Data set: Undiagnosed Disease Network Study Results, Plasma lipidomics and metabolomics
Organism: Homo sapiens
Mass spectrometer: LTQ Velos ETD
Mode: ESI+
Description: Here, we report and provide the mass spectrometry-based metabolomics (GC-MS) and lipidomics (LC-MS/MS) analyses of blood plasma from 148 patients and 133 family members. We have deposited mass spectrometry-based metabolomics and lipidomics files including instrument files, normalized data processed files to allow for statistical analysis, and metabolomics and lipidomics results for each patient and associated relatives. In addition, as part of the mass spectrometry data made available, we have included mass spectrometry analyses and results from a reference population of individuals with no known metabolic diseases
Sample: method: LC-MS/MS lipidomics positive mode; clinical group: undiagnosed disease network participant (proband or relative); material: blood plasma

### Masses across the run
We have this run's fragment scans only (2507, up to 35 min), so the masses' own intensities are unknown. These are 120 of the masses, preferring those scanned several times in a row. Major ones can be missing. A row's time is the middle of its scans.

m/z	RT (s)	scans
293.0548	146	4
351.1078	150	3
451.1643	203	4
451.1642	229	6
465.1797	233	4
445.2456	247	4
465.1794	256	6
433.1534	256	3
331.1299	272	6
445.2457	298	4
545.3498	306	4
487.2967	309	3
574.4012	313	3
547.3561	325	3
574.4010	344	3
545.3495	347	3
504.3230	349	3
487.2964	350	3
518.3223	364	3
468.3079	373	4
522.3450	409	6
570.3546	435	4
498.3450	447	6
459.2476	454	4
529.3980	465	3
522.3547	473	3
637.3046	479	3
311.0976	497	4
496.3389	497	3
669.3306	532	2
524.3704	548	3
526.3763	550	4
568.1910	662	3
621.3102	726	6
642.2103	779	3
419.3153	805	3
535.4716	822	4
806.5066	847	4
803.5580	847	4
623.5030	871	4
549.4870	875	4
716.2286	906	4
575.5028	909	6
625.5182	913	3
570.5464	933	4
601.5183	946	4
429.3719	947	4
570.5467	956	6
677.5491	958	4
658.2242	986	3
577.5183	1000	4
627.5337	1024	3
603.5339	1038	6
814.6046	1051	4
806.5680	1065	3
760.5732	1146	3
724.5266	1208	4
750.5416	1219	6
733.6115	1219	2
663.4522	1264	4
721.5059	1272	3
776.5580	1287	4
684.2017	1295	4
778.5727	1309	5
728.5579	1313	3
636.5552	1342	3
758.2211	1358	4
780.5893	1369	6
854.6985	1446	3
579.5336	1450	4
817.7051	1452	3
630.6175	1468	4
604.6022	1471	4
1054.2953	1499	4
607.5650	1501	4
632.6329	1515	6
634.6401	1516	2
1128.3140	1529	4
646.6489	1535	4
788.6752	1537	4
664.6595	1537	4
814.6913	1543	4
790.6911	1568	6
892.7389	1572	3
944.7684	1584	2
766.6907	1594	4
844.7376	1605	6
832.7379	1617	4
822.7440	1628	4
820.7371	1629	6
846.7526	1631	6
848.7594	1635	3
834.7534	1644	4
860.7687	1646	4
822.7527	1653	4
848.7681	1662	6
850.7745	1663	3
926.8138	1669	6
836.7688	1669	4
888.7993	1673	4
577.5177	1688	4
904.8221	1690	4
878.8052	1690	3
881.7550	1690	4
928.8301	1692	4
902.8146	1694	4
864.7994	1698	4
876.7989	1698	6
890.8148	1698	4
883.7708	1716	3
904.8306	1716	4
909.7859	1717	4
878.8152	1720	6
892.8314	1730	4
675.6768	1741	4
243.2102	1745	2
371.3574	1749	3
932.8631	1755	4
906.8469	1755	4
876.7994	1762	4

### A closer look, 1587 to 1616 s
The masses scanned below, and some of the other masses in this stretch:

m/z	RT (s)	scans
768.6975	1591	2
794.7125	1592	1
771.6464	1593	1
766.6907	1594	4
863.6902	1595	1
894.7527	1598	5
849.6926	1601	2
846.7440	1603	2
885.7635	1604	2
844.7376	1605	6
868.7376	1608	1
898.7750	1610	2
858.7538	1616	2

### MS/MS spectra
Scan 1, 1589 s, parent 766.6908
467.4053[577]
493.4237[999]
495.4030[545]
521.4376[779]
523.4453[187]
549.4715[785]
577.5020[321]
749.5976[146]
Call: The ion is C47H92NO6+. This scan alone may not settle the call.

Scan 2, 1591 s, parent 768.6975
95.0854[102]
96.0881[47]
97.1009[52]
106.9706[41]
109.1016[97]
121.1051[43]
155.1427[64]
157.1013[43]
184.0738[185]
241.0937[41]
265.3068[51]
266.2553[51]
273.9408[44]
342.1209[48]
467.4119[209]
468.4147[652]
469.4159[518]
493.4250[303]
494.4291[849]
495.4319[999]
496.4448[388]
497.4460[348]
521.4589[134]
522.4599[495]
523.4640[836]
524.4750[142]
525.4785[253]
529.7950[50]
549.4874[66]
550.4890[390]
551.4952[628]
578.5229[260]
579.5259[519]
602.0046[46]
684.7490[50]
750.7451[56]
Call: Ion formula probably C47H92NO6+. The selected precursor is its M+2 isotope peak.

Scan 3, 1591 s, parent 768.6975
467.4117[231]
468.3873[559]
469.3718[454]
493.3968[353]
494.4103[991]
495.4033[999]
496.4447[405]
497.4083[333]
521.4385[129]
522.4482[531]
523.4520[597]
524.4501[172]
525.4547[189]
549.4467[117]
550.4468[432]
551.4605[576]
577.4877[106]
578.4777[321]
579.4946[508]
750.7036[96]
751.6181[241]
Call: Ion formula probably C47H92NO6+. The selected precursor is its M+2 isotope peak.

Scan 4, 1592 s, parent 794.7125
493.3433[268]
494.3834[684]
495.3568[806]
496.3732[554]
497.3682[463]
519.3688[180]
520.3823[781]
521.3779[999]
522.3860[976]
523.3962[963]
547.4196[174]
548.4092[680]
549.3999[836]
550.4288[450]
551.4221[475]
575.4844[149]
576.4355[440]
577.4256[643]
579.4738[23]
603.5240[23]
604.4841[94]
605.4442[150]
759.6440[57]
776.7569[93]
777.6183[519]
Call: Ion formula probably C49H94NO6+. The selected precursor is its M+2 isotope peak.

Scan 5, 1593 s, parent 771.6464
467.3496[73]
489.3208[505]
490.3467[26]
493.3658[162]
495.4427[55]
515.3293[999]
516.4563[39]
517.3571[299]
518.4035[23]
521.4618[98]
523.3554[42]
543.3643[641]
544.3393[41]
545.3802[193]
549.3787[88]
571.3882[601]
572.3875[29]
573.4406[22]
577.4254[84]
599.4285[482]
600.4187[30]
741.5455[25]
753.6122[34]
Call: The ion is C47H88NaO6+. This scan alone may not settle the call. Much of the strong signal is not assigned to this ion.

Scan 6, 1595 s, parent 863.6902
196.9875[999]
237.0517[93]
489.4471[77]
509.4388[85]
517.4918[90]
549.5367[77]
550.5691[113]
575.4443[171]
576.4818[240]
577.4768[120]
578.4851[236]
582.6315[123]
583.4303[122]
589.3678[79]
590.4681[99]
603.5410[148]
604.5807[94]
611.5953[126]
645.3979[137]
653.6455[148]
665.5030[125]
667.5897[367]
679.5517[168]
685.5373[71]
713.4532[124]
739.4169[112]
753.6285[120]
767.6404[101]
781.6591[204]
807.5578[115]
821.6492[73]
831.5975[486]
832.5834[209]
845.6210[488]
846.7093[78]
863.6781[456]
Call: Ion formula probably C59H91O4+. Much of the strong signal is not assigned to this ion.

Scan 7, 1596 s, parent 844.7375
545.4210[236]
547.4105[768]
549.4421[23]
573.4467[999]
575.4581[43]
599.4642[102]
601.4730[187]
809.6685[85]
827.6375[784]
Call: Ion formula probably C53H98NO6+. Much of the strong signal is not assigned to this ion.

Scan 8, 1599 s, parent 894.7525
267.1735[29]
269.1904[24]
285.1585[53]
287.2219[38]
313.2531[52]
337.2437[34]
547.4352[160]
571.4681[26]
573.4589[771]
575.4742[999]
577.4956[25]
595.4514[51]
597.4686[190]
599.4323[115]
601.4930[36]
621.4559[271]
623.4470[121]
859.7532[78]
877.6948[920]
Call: Ion formula probably C57H100NO6+. Much of the strong signal is not assigned to this ion.

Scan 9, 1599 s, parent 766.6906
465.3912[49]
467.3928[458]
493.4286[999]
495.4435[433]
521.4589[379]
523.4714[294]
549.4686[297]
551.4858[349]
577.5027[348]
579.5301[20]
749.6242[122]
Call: Lipid: TG 44:1 (C47H88O6, [M+NH4]+).
Peaks:
523.4714 C33H63O4+

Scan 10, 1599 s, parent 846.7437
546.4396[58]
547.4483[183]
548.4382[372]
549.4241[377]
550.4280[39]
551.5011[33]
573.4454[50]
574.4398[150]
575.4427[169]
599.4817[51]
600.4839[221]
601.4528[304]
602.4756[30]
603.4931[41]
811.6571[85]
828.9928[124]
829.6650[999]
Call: The ion is C53H98NO6+. The selected precursor is its M+2 isotope peak.

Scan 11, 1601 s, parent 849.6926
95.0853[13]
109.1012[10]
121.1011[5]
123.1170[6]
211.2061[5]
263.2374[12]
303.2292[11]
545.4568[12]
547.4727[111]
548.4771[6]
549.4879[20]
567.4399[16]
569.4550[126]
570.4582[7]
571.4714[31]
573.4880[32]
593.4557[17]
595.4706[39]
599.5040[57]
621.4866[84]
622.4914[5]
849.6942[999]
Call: Ion formula probably C53H94NaO6+.
Peaks:
849.6942 C53H94NaO6+ precursor
621.4866 C39H66NaO4+
599.5040 C39H67O4+
593.4557 C37H62NaO4+
573.4880 C37H65O4+
549.4879 C35H65O4+
547.4727 C35H63O4+
545.4568 C35H61O4+
303.2292 C18H32NaO2+
263.2374 C18H31O+
211.2061 C14H27O+
123.1170 C9H15+
121.1011 C9H13+
109.1012 C8H13+
95.0853 C7H11+

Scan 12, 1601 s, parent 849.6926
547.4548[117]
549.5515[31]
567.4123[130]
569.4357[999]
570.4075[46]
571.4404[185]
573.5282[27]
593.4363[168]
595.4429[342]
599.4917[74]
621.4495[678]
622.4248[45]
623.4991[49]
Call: The ion is C53H94NaO6+. This scan alone may not settle the call.

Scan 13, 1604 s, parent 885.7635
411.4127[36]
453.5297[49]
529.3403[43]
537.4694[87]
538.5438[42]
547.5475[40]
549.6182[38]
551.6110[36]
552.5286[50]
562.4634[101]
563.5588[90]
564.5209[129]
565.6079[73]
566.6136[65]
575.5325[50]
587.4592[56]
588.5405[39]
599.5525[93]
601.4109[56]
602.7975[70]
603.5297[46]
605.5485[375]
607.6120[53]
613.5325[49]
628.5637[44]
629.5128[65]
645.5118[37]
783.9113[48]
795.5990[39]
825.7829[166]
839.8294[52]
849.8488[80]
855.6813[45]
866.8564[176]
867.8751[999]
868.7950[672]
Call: The ion is C55H101N2O6+. This ion alone may not settle the call.

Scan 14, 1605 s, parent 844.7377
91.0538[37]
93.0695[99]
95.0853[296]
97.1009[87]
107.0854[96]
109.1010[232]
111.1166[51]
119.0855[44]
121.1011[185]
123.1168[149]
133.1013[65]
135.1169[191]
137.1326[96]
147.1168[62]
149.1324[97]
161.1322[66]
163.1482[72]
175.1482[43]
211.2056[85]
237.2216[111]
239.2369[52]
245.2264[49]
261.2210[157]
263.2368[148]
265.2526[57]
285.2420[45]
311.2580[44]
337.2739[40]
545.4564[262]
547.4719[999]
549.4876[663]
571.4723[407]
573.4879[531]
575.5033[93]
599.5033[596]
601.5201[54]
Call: triacylglycerol; TG 50:4; C53H94O6; [M+NH4]+. Sum composition; the individual chains are not resolved.
Peaks:
601.5201 C39H69O4+
599.5033 C39H67O4+
575.5033 C37H67O4+
573.4879 C37H65O4+
571.4723 C37H63O4+
549.4876 C35H65O4+
547.4719 C35H63O4+
545.4564 C35H61O4+
337.2739 C21H37O3+
311.2580 C19H35O3+
285.2420 C17H33O3+
265.2526 C18H33O+
263.2368 C18H31O+
261.2210 C18H29O+
245.2264 C18H29+
239.2369 C16H31O+
237.2216 C16H29O+
211.2056 C14H27O+
175.1482 C13H19+
163.1482 C12H19+
161.1322 C12H17+
149.1324 C11H17+
147.1168 C11H15+
137.1326 C10H17+
135.1169 C10H15+
133.1013 C10H13+
123.1168 C9H15+
121.1011 C9H13+
119.0855 C9H11+
111.1166 C8H15+
109.1010 C8H13+
107.0854 C8H11+
97.1009 C7H13+
95.0853 C7H11+
93.0695 C7H9+

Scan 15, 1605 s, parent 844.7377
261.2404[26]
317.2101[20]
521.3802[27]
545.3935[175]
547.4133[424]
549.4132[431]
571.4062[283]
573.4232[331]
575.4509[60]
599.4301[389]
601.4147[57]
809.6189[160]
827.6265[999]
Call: Ion formula probably C53H98NO6+. Much of the strong signal is not assigned to this ion.

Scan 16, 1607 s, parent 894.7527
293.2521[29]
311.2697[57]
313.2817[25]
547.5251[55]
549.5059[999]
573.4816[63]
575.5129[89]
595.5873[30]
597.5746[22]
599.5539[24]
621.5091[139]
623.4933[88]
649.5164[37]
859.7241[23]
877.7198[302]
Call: The ion is C57H100NO6+.

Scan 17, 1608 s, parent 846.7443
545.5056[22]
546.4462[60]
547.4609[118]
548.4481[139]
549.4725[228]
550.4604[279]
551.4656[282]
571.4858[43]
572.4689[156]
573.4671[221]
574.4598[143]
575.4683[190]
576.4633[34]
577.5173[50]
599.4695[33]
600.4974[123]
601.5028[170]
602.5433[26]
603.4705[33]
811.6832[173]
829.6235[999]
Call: Ion formula probably C53H98NO6+. The selected precursor is its M+2 isotope peak.

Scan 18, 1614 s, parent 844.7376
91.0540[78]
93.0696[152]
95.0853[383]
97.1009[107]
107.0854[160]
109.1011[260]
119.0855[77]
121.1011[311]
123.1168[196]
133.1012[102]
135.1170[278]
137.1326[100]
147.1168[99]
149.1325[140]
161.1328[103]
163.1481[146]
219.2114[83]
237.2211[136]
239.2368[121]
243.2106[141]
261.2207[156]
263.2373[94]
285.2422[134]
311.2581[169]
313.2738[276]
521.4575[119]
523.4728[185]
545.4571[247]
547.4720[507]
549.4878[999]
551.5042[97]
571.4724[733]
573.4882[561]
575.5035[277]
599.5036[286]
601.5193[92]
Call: Level 3: TG 50:4 | C53H94O6 | [M+NH4]+. Sum composition; the individual chains are not resolved.
Peaks:
601.5193 C39H69O4+
599.5036 C39H67O4+
575.5035 C37H67O4+
573.4882 C37H65O4+
571.4724 C37H63O4+
551.5042 C35H67O4+
549.4878 C35H65O4+
547.4720 C35H63O4+
545.4571 C35H61O4+
523.4728 C33H63O4+
521.4575 C33H61O4+
313.2738 C19H37O3+
311.2581 C19H35O3+
285.2422 C17H33O3+
263.2373 C18H31O+
261.2207 C18H29O+
243.2106 C18H27+
239.2368 C16H31O+
237.2211 C16H29O+
219.2114 C16H27+
163.1481 C12H19+
161.1328 C12H17+
149.1325 C11H17+
147.1168 C11H15+
137.1326 C10H17+
135.1170 C10H15+
133.1012 C10H13+
123.1168 C9H15+
121.1011 C9H13+
119.0855 C9H11+
109.1011 C8H13+
107.0854 C8H11+
97.1009 C7H13+
95.0853 C7H11+
93.0696 C7H9+
91.0540 C7H7+

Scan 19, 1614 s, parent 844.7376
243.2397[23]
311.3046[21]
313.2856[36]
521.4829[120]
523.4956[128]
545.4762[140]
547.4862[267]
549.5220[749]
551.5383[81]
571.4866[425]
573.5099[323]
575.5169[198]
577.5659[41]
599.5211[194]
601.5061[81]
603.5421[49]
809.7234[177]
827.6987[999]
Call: Ion formula probably C53H98NO6+.

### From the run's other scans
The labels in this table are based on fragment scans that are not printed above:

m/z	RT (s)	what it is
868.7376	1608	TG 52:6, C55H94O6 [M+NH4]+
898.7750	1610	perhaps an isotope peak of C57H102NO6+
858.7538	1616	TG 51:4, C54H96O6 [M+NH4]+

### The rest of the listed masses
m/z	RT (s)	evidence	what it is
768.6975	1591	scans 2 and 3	perhaps an isotope peak of C47H92NO6+
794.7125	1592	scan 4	perhaps an isotope peak of C49H94NO6+
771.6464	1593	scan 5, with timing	probably [M+Na]+ of the molecule that gives 766.6907 (TG 44:1)
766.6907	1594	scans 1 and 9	TG 44:1, C47H88O6 [M+NH4]+
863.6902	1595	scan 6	tentatively C59H91O4+ (the spectrum may be mixed)
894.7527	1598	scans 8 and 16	tentatively C57H100NO6+ (the spectrum may be mixed)
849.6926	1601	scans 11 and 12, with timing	probably [M+Na]+ of the molecule that gives 844.7376 (TG 50:4)
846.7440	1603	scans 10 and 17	perhaps an isotope peak of C53H98NO6+
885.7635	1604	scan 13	probably C55H101N2O6+
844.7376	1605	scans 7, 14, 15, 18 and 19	TG 50:4, C53H94O6 [M+NH4]+

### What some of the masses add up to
- At 1594 s, 2 masses probably come from one molecule, TG 44:1 (C47H88O6): 766.6907 [M+NH4]+ and 771.6464 [M+Na]+.
- At 1605 s, 2 masses probably come from one molecule, TG 50:4 (C53H94O6): 844.7376 [M+NH4]+ and 849.6926 [M+Na]+.